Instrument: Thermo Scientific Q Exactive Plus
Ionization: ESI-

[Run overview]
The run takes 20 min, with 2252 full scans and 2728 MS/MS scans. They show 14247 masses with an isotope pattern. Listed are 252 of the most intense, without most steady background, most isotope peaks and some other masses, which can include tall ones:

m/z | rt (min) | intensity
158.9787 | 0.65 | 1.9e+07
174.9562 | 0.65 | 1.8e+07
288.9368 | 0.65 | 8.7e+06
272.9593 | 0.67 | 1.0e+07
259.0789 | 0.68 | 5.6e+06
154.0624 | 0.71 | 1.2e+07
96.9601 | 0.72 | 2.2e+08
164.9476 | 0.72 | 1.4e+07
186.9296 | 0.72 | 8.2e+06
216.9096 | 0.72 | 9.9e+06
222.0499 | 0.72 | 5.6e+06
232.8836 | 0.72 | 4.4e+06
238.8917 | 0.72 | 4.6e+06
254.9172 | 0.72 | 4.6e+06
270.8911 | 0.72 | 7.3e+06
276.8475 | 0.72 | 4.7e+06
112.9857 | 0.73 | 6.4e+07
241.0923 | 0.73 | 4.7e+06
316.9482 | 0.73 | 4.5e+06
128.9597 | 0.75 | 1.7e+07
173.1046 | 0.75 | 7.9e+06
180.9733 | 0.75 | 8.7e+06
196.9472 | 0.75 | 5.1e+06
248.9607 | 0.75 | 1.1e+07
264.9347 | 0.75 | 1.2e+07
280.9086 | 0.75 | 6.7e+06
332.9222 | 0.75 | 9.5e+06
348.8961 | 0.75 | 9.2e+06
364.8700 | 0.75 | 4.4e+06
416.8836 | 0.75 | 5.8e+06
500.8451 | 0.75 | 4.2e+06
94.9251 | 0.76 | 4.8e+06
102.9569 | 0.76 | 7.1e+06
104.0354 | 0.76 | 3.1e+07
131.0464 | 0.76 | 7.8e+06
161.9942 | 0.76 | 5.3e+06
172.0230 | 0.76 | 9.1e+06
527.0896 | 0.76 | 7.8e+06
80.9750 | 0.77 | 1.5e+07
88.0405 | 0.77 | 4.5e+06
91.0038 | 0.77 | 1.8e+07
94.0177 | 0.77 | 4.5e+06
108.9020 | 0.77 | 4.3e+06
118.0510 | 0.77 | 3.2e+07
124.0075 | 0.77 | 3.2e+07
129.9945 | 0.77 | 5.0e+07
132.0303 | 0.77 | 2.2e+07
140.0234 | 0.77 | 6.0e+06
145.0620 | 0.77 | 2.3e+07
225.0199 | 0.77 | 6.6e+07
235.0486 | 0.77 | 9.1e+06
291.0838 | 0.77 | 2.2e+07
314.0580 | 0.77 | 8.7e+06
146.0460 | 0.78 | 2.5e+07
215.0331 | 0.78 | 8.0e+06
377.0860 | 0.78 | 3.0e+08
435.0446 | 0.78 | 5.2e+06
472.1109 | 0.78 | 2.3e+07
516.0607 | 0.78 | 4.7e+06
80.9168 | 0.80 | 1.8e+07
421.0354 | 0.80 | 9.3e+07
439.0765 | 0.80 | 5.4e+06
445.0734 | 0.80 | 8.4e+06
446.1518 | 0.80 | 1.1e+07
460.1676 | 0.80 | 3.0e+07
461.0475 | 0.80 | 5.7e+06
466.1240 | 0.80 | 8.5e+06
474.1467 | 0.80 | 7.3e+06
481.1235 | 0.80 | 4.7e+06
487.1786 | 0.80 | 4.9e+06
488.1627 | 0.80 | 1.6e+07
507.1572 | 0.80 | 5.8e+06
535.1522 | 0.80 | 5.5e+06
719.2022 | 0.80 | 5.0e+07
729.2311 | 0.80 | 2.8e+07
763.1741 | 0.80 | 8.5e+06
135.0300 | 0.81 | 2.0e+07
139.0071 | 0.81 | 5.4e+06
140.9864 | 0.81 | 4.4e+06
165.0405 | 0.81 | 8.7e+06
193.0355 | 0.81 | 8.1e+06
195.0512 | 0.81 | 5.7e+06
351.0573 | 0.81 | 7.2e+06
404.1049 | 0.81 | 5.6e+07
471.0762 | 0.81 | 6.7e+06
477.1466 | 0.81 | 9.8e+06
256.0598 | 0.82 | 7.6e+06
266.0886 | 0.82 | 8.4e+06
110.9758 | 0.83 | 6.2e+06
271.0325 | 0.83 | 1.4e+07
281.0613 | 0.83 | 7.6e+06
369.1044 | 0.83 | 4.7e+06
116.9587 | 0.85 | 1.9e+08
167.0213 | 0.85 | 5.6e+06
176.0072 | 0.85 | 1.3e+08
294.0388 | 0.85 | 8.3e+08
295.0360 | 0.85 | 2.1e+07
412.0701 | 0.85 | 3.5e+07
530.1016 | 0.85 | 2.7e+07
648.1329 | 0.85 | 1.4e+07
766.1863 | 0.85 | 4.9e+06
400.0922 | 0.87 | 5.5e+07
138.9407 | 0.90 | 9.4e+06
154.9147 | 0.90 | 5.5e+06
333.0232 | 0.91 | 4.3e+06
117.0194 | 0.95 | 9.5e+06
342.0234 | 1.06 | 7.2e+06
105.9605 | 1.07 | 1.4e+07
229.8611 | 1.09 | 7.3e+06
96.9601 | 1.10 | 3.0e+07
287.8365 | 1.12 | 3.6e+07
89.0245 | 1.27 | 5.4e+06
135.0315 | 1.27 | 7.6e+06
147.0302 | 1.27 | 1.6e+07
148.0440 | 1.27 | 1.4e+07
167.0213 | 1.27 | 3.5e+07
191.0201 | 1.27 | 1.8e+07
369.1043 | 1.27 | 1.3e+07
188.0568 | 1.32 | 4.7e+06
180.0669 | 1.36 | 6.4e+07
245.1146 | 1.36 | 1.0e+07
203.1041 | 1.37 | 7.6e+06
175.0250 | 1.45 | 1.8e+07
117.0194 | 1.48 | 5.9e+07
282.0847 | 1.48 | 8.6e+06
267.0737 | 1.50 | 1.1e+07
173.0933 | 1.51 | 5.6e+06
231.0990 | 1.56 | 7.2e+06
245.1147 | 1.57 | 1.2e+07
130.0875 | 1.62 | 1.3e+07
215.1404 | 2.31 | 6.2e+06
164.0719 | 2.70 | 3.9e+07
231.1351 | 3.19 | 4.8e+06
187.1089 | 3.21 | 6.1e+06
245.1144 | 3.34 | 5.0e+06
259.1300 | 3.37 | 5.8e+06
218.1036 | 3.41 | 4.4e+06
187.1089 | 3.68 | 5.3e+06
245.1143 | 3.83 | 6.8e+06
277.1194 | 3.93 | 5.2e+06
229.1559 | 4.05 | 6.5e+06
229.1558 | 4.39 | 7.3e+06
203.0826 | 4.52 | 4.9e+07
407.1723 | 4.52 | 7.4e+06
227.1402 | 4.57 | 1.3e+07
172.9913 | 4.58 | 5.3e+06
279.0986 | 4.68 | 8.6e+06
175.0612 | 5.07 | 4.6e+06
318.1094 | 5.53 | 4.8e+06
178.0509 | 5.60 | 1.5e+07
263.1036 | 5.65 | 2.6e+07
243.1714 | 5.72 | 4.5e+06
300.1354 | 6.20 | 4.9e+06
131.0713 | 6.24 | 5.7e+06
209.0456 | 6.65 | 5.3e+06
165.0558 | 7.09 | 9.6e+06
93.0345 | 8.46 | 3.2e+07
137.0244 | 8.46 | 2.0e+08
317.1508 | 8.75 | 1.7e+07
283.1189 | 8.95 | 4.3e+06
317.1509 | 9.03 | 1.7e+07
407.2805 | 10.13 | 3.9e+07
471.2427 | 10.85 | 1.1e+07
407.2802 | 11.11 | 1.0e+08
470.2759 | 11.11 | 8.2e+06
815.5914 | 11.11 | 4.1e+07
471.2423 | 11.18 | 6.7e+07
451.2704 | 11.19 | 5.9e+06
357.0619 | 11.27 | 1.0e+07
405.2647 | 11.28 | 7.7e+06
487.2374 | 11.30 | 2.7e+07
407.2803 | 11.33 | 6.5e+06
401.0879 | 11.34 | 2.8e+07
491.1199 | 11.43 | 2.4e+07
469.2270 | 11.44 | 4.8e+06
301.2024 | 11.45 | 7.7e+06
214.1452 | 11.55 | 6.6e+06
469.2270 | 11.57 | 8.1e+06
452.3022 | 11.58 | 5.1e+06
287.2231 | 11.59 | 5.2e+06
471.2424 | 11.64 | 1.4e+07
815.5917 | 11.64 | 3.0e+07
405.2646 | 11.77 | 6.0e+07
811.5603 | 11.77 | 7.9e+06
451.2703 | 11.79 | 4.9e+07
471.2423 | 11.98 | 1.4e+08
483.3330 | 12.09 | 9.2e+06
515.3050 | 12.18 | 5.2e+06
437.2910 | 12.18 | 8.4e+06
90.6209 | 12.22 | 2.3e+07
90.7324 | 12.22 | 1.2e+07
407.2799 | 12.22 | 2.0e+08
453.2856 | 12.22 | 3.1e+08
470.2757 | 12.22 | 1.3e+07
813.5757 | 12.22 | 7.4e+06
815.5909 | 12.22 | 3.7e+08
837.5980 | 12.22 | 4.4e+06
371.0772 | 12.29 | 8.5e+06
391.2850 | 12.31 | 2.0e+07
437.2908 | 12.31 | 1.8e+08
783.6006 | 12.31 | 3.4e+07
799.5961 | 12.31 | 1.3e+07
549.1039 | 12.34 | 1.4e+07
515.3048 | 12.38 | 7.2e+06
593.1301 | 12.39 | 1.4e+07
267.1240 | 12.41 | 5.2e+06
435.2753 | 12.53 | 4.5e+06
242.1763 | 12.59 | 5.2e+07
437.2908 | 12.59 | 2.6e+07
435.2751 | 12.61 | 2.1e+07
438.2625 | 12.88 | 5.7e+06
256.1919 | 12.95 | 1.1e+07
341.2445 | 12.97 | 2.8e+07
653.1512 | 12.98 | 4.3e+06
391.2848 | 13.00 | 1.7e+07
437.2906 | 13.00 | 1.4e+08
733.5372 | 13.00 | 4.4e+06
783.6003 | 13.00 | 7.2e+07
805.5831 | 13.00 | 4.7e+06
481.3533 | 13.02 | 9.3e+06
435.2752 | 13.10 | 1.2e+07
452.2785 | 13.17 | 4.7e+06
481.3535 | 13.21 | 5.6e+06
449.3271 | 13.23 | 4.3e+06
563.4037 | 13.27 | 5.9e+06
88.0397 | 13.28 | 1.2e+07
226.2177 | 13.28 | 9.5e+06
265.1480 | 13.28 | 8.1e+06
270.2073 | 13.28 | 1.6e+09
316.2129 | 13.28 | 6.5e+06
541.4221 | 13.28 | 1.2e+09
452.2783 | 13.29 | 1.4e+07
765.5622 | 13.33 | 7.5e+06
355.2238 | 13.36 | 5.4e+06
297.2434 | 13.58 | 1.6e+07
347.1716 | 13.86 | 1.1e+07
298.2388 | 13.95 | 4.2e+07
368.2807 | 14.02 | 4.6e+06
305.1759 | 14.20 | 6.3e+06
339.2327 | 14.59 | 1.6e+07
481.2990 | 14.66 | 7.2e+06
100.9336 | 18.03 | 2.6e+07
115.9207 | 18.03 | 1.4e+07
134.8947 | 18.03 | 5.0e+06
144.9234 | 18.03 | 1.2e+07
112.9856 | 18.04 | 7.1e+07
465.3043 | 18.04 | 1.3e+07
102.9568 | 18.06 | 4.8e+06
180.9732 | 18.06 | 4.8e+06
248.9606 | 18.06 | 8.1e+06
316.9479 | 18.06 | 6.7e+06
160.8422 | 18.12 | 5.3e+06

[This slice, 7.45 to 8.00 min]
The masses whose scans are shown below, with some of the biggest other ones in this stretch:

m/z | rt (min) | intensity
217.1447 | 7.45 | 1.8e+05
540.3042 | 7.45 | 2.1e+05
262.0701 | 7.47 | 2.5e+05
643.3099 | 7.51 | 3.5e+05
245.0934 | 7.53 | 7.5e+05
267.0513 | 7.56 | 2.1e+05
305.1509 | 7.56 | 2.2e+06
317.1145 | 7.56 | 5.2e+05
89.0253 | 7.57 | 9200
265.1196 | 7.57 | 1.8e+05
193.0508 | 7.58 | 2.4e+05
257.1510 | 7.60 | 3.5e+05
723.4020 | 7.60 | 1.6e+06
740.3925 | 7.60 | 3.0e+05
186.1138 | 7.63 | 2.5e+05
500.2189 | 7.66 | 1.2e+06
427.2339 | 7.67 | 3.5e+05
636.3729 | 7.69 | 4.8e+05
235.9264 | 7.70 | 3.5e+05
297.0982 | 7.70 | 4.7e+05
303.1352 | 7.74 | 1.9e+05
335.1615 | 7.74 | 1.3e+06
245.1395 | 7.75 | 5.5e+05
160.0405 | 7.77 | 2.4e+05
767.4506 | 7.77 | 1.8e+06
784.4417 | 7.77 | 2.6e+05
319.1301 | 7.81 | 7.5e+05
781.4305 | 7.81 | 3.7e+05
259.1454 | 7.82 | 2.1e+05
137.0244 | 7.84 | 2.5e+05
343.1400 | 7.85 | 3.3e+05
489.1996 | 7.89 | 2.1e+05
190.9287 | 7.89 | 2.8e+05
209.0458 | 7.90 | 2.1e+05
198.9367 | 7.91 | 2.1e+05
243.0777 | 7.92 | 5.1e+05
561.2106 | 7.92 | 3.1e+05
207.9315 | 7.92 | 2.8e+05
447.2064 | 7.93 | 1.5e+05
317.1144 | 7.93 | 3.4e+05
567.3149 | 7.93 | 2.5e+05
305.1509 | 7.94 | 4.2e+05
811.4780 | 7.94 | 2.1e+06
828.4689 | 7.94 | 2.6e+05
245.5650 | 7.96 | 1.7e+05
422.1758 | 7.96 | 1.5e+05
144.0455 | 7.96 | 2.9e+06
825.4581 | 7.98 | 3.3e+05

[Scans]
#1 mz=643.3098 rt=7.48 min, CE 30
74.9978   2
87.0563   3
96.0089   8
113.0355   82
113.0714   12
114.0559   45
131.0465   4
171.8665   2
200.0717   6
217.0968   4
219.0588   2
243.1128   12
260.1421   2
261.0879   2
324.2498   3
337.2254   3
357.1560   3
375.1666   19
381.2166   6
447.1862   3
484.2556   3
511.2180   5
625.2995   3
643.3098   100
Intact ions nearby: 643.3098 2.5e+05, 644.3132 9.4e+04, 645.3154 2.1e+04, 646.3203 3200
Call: Not annotated.

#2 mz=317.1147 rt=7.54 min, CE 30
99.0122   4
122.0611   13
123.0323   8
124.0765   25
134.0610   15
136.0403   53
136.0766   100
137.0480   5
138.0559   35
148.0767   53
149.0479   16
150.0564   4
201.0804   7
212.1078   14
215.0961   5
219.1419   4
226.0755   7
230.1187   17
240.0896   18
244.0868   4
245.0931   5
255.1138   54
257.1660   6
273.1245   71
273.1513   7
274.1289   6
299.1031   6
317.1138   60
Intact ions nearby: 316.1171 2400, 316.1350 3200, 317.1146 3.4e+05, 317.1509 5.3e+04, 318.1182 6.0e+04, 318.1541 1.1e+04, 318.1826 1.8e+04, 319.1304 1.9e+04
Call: Ion C16H17N2O5-, likely [M-H]- of C16H18N2O5; structure open. Confidence 0.94.
Assigned peaks:
122.0611: C7H8NO- (loss of C9H9NO4)
124.0765: C7H10NO- (loss of C9H7NO4)
134.0610: C8H8NO- (loss of C8H9NO4)
136.0403: C7H6NO2- (loss of C9H11NO3)
136.0766: C8H10NO- (loss of C8H7NO4)
138.0559: C7H8NO2- (loss of C9H9NO3)
148.0767: C9H10NO- (loss of C7H7NO4)
149.0479: C8H7NO2-•
150.0564: C8H8NO2- (loss of C8H9NO3)
212.1078: C14H14NO- (loss of C2H3NO4)
230.1187: C14H16NO2- (loss of C2HNO3)
240.0896: C14H12N2O2-•
245.0931: C13H13N2O3- (loss of C3H4O2)
255.1138: C15H15N2O2- (loss of CH2O3)
273.1245: C15H17N2O3- (loss of CO2)
299.1031: C16H15N2O4- (loss of H2O)
317.1138: C16H17N2O5- (precursor)
Possible structures for C16H18N2O5 [M-H]- (probability):
C=CC1=C(C)C(=O)NC1(O)C=C1NC(=O)C(CCC(=O)O)=C1C 16%
C=CC1=C(C)C(O)(C=C2NC(=O)C(CCC(=O)O)=C2C)NC1=O 11%
C=CC1=C(C)C(=CC2(O)NC(=O)C(CCC(=O)O)=C2C)NC1=O 5%
other 68%

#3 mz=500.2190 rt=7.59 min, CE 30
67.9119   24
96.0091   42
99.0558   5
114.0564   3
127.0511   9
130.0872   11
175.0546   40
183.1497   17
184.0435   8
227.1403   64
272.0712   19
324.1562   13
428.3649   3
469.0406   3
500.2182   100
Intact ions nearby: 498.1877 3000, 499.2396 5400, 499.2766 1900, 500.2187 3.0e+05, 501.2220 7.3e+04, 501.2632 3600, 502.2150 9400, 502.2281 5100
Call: Ion formula C21H34N5O7S-; adduct and structure open. Confidence 1.00. Class: Polypeptides.
Assigned peaks:
96.0091: C4H2NO2-
99.0558: C4H7N2O-
114.0564: C5H8NO2-
127.0511: C5H7N2O2-
130.0872: C6H12NO2-
183.1497: C10H19N2O-
184.0435: C8H10NO2S-
227.1403: C11H19N2O3-
324.1562: C15H22N3O5- (loss of C6H12N2O2S)
500.2182: C21H34N5O7S- (precursor)

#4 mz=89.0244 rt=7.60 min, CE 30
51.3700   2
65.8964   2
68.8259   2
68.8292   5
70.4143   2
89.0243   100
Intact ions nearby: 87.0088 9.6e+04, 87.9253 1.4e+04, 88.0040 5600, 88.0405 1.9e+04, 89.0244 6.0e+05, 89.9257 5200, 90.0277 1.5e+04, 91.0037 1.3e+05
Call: Ion formula C3H5O3-; adduct and structure open. A better scan would help confirm this.

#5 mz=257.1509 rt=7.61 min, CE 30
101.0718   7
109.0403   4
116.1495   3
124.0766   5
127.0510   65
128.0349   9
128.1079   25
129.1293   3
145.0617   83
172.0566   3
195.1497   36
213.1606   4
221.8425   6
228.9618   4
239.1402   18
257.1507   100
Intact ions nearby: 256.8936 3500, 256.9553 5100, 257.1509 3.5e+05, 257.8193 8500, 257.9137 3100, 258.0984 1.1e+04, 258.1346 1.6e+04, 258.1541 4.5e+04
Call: [M-H]- of C12H22N2O4, probably Gln-C7:0, CCCCCCC(=O)NC(CCC(N)=O)C(=O)O. Confidence 0.74. Class: Carboxylic acids and derivatives.
Assigned peaks:
101.0718: C4H9N2O- (loss of C8H12O3)
109.0403: C5H5N2O- (loss of C7H16O3)
124.0766: C7H10NO- (loss of C5H11NO3)
127.0510: C5H7N2O2- (loss of C7H14O2)
128.0349: C5H6NO3- from *C(CCC(N)=O)C(=O)O
128.1079: C7H14NO- from *NC(=O)CCCCCC
145.0617: C5H9N2O3- from *NC(CCC(N)=O)C(=O)O
195.1497: C11H19N2O- (loss of CH2O3)
213.1606: C11H21N2O2- (loss of CO2)
239.1402: C12H19N2O3- (loss of H2O)
257.1507: C12H21N2O4- (precursor)
Possible structures for C12H22N2O4 [M-H]- (probability):
Gln-C7:0, CCCCCCC(=O)NC(CCC(N)=O)C(=O)O 74%
4-methylhexanoylglutamine, CCC(C)CCC(=O)NC(CCC(N)=O)C(=O)O 5%
other 21%

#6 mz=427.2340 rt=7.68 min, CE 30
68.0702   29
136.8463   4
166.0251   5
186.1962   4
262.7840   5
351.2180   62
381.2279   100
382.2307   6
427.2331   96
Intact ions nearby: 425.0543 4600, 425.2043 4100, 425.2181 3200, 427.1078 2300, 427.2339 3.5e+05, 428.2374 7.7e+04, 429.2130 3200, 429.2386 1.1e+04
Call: Ion formula C22H35O8-; adduct and structure open. Confidence 0.99. Class: Steroids and steroid derivatives.
Assigned peaks:
351.2180: C20H31O5- (loss of C2H4O3)
381.2279: C21H33O6- (loss of CH2O2)
427.2331: C22H35O8- (precursor)

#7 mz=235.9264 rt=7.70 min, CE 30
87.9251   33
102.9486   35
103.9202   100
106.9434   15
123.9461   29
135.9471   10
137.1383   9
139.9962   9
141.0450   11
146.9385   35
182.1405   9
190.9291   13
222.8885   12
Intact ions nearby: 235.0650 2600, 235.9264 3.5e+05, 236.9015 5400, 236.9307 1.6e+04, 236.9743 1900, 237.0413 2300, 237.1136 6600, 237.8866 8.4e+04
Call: Likely inorganic or metal-containing ion. Confidence 0.80.

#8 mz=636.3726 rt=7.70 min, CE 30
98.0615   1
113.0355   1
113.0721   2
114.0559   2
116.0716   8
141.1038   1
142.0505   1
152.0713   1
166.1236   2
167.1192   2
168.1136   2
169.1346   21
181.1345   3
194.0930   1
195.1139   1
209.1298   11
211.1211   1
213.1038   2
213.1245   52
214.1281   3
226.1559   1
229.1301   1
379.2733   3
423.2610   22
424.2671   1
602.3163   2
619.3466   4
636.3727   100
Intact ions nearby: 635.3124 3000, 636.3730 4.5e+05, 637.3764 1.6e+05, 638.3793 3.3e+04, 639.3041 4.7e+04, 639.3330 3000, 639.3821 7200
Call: Candidate ion formulas, none certain: C29H54N3O12-, score 0.79. If C29H54N3O12-: assigned product ions: 619.3466 C29H51N2O12-, 423.2610 C20H39O9-, 213.1245 C10H17N2O3-, 213.1038 C13H13N2O-, 209.1298 C11H17N2O2-, 181.1345 C10H17N2O-, 169.1346 C9H17N2O-, 116.0716 C5H10NO2-, 114.0559 C5H8NO2-.

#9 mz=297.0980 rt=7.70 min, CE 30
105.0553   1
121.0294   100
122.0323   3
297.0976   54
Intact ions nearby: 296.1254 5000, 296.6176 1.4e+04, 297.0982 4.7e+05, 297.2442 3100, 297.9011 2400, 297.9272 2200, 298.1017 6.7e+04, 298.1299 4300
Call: Best ion formula, uncertain: C14H17O7-. Confidence 0.89.
Assigned peaks:
121.0294: C7H5O2- (loss of C7H12O5)
297.0976: C14H17O7- (precursor)
Possible structures for C14H18O7 [M-H]- (probability):
O=C(OCC1OC(CO)C(O)C(O)C1O)c1ccccc1 6%
COC1OC(CO)C(O)C(O)C1OC(=O)c1ccccc1 6%
COC1OC(CO)C(OC(=O)c2ccccc2)C(O)C1O 5%
other 83%

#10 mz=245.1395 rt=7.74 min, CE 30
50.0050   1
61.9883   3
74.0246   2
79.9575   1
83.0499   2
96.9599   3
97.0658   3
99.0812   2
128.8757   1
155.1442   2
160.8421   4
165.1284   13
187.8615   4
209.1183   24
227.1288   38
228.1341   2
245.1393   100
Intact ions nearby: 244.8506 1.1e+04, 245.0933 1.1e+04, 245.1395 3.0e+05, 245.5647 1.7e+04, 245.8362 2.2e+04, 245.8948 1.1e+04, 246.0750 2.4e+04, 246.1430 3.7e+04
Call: Ion C12H21O5-, likely [M-H]- of C12H22O5; structure open. Confidence 0.93.
Assigned peaks:
83.0499: C5H7O- (loss of C7H14O4)
97.0658: C6H9O- (loss of C6H12O4)
155.1442: C10H19O- (loss of C2H2O4)
165.1284: C11H17O- (loss of CH4O4)
209.1183: C12H17O3- (loss of 2 H2O)
227.1288: C12H19O4- (loss of H2O)
245.1393: C12H21O5- (precursor)
Possible structures for C12H22O5 [M-H]- (probability):
5-hydroxydodecanedioic acid, O=C(O)CCCCCCC(O)CCCC(=O)O 20%
6-hydroxydodecanedioic acid, O=C(O)CCCCCC(O)CCCCC(=O)O 16%
4-hydroxydodecanedioic acid, O=C(O)CCCCCCCC(O)CCC(=O)O (in silico) 6%
other 58%

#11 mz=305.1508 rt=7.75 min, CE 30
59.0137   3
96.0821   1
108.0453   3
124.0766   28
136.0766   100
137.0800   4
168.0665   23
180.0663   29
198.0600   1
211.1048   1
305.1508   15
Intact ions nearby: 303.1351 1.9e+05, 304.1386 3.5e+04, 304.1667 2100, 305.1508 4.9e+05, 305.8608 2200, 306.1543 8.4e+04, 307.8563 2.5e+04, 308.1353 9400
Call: Ion formula C16H21N2O4-; adduct and structure open. Confidence 0.91.
Assigned peaks:
124.0766: C7H10NO- (loss of C9H11NO3)
136.0766: C8H10NO- (loss of C8H11NO3)
168.0665: C8H10NO3- (loss of C8H11NO)
180.0663: C9H10NO3- (loss of C7H11NO)
305.1508: C16H21N2O4- (precursor)

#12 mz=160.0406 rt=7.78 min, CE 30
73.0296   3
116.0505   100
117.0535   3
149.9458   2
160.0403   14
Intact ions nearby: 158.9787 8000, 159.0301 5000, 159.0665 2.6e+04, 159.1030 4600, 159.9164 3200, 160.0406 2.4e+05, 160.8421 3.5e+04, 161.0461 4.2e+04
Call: Ion C9H6NO2-, likely [M-H]- of C9H7NO2; structure open. Confidence 0.97.
Assigned peaks:
116.0505: C8H6N- (loss of CO2)
160.0403: C9H6NO2- (precursor)
Possible structures for C9H7NO2 [M-H]- (probability):
Indole-3-carboxylic acid, O=C(O)c1c[nH]c2ccccc12 10%
Indole-2-carboxylic acid, O=C(O)c1cc2ccccc2[nH]1 9%
2H-isoindole-4-carboxylic acid, O=C(O)c1cccc2c[nH]cc12 3%
Indole-5-carboxylic acid, O=C(O)c1ccc2[nH]ccc2c1 3%
other 75%

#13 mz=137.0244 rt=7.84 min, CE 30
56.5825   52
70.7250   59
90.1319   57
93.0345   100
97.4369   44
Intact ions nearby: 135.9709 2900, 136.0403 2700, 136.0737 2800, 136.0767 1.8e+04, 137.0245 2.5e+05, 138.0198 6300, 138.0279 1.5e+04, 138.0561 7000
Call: Best ion formula, uncertain: C7H5O3-. Possibly formed in the source. Some main peaks are unassigned, so the spectrum may be mixed.

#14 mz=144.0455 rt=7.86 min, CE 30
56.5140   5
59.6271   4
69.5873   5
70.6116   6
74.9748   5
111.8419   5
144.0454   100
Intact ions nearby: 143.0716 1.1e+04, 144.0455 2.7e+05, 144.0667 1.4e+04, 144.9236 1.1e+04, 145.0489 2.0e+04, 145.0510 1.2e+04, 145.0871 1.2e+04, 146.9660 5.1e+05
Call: Best ion formula, uncertain: C9H6NO-. A better scan would help confirm this.

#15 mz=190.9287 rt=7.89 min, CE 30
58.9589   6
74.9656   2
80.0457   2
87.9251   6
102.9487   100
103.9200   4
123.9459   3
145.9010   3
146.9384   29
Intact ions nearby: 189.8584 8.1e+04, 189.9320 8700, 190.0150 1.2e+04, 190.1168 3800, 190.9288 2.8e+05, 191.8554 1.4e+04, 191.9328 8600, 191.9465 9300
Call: Likely inorganic or metal-containing ion. Confidence 0.80.

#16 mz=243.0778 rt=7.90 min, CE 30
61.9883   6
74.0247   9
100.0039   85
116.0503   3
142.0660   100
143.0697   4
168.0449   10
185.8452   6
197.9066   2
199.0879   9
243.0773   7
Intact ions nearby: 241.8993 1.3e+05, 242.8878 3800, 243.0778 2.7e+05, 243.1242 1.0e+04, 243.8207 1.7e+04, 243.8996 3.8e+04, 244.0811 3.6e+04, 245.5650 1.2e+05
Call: Ion formula C13H11N2O3-; adduct and structure open. Confidence 1.00.
Assigned peaks:
74.0247: C2H4NO2- (loss of C11H7NO)
100.0039: C3H2NO3- (loss of C10H9N)
142.0660: C10H8N- (loss of C3H3NO3)
168.0449: C11H6NO- (loss of C2H5NO2)
199.0879: C12H11N2O- (loss of CO2)
243.0773: C13H11N2O3- (precursor)

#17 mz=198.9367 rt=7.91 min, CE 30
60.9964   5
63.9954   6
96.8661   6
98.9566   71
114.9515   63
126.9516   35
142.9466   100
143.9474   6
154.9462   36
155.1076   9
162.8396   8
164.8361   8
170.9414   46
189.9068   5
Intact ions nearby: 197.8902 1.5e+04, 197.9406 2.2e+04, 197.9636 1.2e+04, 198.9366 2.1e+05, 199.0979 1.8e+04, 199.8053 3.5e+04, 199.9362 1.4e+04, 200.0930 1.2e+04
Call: Likely inorganic or metal-containing ion. Confidence 0.80.

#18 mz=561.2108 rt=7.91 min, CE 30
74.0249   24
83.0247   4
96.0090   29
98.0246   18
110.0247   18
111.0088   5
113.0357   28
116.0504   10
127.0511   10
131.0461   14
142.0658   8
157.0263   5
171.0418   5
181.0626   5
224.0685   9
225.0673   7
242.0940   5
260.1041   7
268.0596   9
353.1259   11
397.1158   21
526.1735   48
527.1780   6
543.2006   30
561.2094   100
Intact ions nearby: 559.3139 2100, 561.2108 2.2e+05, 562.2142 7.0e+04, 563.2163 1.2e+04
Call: Best ion formula, uncertain: C28H29N6O7-. Confidence 0.89.
Assigned peaks:
74.0249: C2H4NO2-
83.0247: C3H3N2O-
96.0090: C4H2NO2-
98.0246: C4H4NO2-
110.0247: C5H4NO2-
111.0088: C5H3O3-
113.0357: C4H5N2O2-
116.0504: C8H6N-
127.0511: C5H7N2O2-
131.0461: C4H7N2O3-
142.0658: C10H8N-
181.0626: C8H9N2O3-
224.0685: C9H10N3O4-
225.0673: C13H9N2O2-
242.0940: C13H12N3O2-
260.1041: C13H14N3O3-
353.1259: C18H17N4O4-
397.1158: C19H17N4O6- (loss of C9H12N2O)
526.1735: C28H24N5O6- (loss of H2O + NH3)
543.2006: C28H27N6O6- (loss of H2O)
561.2094: C28H29N6O7- (precursor)
Possible structures for C28H30N6O7 [M-H]- (probability):
NC(CC(=O)O)C(=O)NC(Cc1c[nH]c2ccccc12)C(=O)NC(Cc1c[nH]c2ccccc12)C(=O)NCC(=O)O (in silico) 9%
NC(CC(=O)O)C(=O)NC(Cc1c[nH]c2ccccc12)C(=O)NCC(=O)NC(Cc1c[nH]c2ccccc12)C(=O)O (in silico) 8%
other 83%

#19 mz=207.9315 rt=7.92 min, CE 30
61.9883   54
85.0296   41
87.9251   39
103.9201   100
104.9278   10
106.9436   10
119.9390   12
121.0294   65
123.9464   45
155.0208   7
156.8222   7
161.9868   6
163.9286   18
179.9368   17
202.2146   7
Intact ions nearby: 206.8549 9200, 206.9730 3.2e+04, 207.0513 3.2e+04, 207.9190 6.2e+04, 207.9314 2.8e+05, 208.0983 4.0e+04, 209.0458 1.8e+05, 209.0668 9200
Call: Likely inorganic or metal-containing ion. Confidence 0.80.

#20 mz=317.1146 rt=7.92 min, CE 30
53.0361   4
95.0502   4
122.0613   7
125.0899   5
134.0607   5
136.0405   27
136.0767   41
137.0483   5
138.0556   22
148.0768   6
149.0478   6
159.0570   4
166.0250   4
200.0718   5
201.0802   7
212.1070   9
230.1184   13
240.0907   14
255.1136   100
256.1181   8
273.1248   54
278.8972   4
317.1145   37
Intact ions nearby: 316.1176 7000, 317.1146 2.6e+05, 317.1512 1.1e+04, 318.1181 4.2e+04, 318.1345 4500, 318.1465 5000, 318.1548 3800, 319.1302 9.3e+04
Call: Ion C16H17N2O5-, likely [M-H]- of C16H18N2O5; structure open. Confidence 0.93.
Assigned peaks:
122.0613: C7H8NO- (loss of C9H9NO4)
134.0607: C8H8NO- (loss of C8H9NO4)
136.0405: C7H6NO2- (loss of C9H11NO3)
136.0767: C8H10NO- (loss of C8H7NO4)
138.0556: C7H8NO2- (loss of C9H9NO3)
148.0768: C9H10NO- (loss of C7H7NO4)
159.0570: C9H7N2O- (loss of C7H10O4)
200.0718: C12H10NO2- (loss of C4H7NO3)
230.1184: C14H16NO2- (loss of C2HNO3)
240.0907: C14H12N2O2-•
255.1136: C15H15N2O2- (loss of CH2O3)
273.1248: C15H17N2O3- (loss of CO2)
317.1145: C16H17N2O5- (precursor)
Possible structures for C16H18N2O5 [M-H]- (probability):
C=CC1=C(C)C(=O)NC1(O)C=C1NC(=O)C(CCC(=O)O)=C1C 16%
C=CC1=C(C)C(O)(C=C2NC(=O)C(CCC(=O)O)=C2C)NC1=O 11%
C=CC1=C(C)C(=CC2(O)NC(=O)C(CCC(=O)O)=C2C)NC1=O 5%
other 68%

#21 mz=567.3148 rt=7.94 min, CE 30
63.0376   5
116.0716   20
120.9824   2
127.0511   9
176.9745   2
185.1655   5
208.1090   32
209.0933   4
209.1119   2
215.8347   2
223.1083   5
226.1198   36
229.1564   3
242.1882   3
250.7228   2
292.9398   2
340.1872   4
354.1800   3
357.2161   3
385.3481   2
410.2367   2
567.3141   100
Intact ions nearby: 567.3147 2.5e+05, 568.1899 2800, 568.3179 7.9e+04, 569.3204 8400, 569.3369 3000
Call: Ion C26H43N6O8-, likely [M-H]- of C26H44N6O8; structure open. Confidence 0.97. Class: Polypeptides.
Assigned peaks:
116.0716: C5H10NO2-
127.0511: C5H7N2O2-
185.1655: C10H21N2O-
208.1090: C10H14N3O2-
209.0933: C10H13N2O3-
223.1083: C11H15N2O3-
226.1198: C10H16N3O3-
229.1564: C11H21N2O3-
242.1882: C12H24N3O2-
340.1872: C16H26N3O5-
567.3141: C26H43N6O8- (precursor)

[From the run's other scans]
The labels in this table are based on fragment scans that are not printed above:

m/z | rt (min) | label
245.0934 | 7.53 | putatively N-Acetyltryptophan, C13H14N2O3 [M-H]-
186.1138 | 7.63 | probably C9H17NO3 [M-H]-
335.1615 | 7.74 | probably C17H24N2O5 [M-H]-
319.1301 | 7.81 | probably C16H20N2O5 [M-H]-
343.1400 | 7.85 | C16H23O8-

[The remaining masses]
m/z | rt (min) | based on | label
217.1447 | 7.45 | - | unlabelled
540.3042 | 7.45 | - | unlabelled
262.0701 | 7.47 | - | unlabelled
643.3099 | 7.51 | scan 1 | unlabelled
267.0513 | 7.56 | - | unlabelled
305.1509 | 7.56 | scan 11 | C16H21N2O4-
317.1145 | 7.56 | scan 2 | probably C16H18N2O5 [M-H]-
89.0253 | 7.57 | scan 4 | probably C3H5O3-
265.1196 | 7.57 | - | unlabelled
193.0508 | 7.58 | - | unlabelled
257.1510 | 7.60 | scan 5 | likely Gln-C7:0, C12H22N2O4 [M-H]-
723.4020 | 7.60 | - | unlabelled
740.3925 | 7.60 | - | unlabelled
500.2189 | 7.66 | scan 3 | C21H34N5O7S-
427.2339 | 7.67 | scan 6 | C22H35O8-
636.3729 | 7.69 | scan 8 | unlabelled
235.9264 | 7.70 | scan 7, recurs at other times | probably an inorganic or metal-containing ion (perhaps background, or a peak's tail)
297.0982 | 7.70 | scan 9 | tentatively C14H17O7-
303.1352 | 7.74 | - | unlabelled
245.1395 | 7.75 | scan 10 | probably C12H22O5 [M-H]-
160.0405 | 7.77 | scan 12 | probably C9H7NO2 [M-H]-
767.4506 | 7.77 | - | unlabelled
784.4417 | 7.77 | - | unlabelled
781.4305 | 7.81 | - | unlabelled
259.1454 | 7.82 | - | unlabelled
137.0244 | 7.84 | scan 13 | tentatively C7H5O3- (the spectrum may be mixed)
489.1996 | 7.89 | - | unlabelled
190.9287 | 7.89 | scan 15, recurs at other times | probably an inorganic or metal-containing ion (perhaps background, or a peak's tail)
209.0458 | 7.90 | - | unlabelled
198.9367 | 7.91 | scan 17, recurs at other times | probably an inorganic or metal-containing ion (perhaps background, or a peak's tail)
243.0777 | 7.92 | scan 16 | C13H11N2O3-
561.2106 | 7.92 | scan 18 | tentatively C28H29N6O7-
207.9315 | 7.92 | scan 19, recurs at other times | probably an inorganic or metal-containing ion (perhaps background, or a peak's tail)
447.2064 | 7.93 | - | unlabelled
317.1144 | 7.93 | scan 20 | probably C16H18N2O5 [M-H]-
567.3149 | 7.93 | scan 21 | probably C26H44N6O8 [M-H]-
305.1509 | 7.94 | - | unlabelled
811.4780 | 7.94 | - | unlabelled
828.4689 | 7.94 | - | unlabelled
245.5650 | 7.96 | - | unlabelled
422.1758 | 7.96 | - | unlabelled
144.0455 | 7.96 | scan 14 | tentatively C9H6NO-
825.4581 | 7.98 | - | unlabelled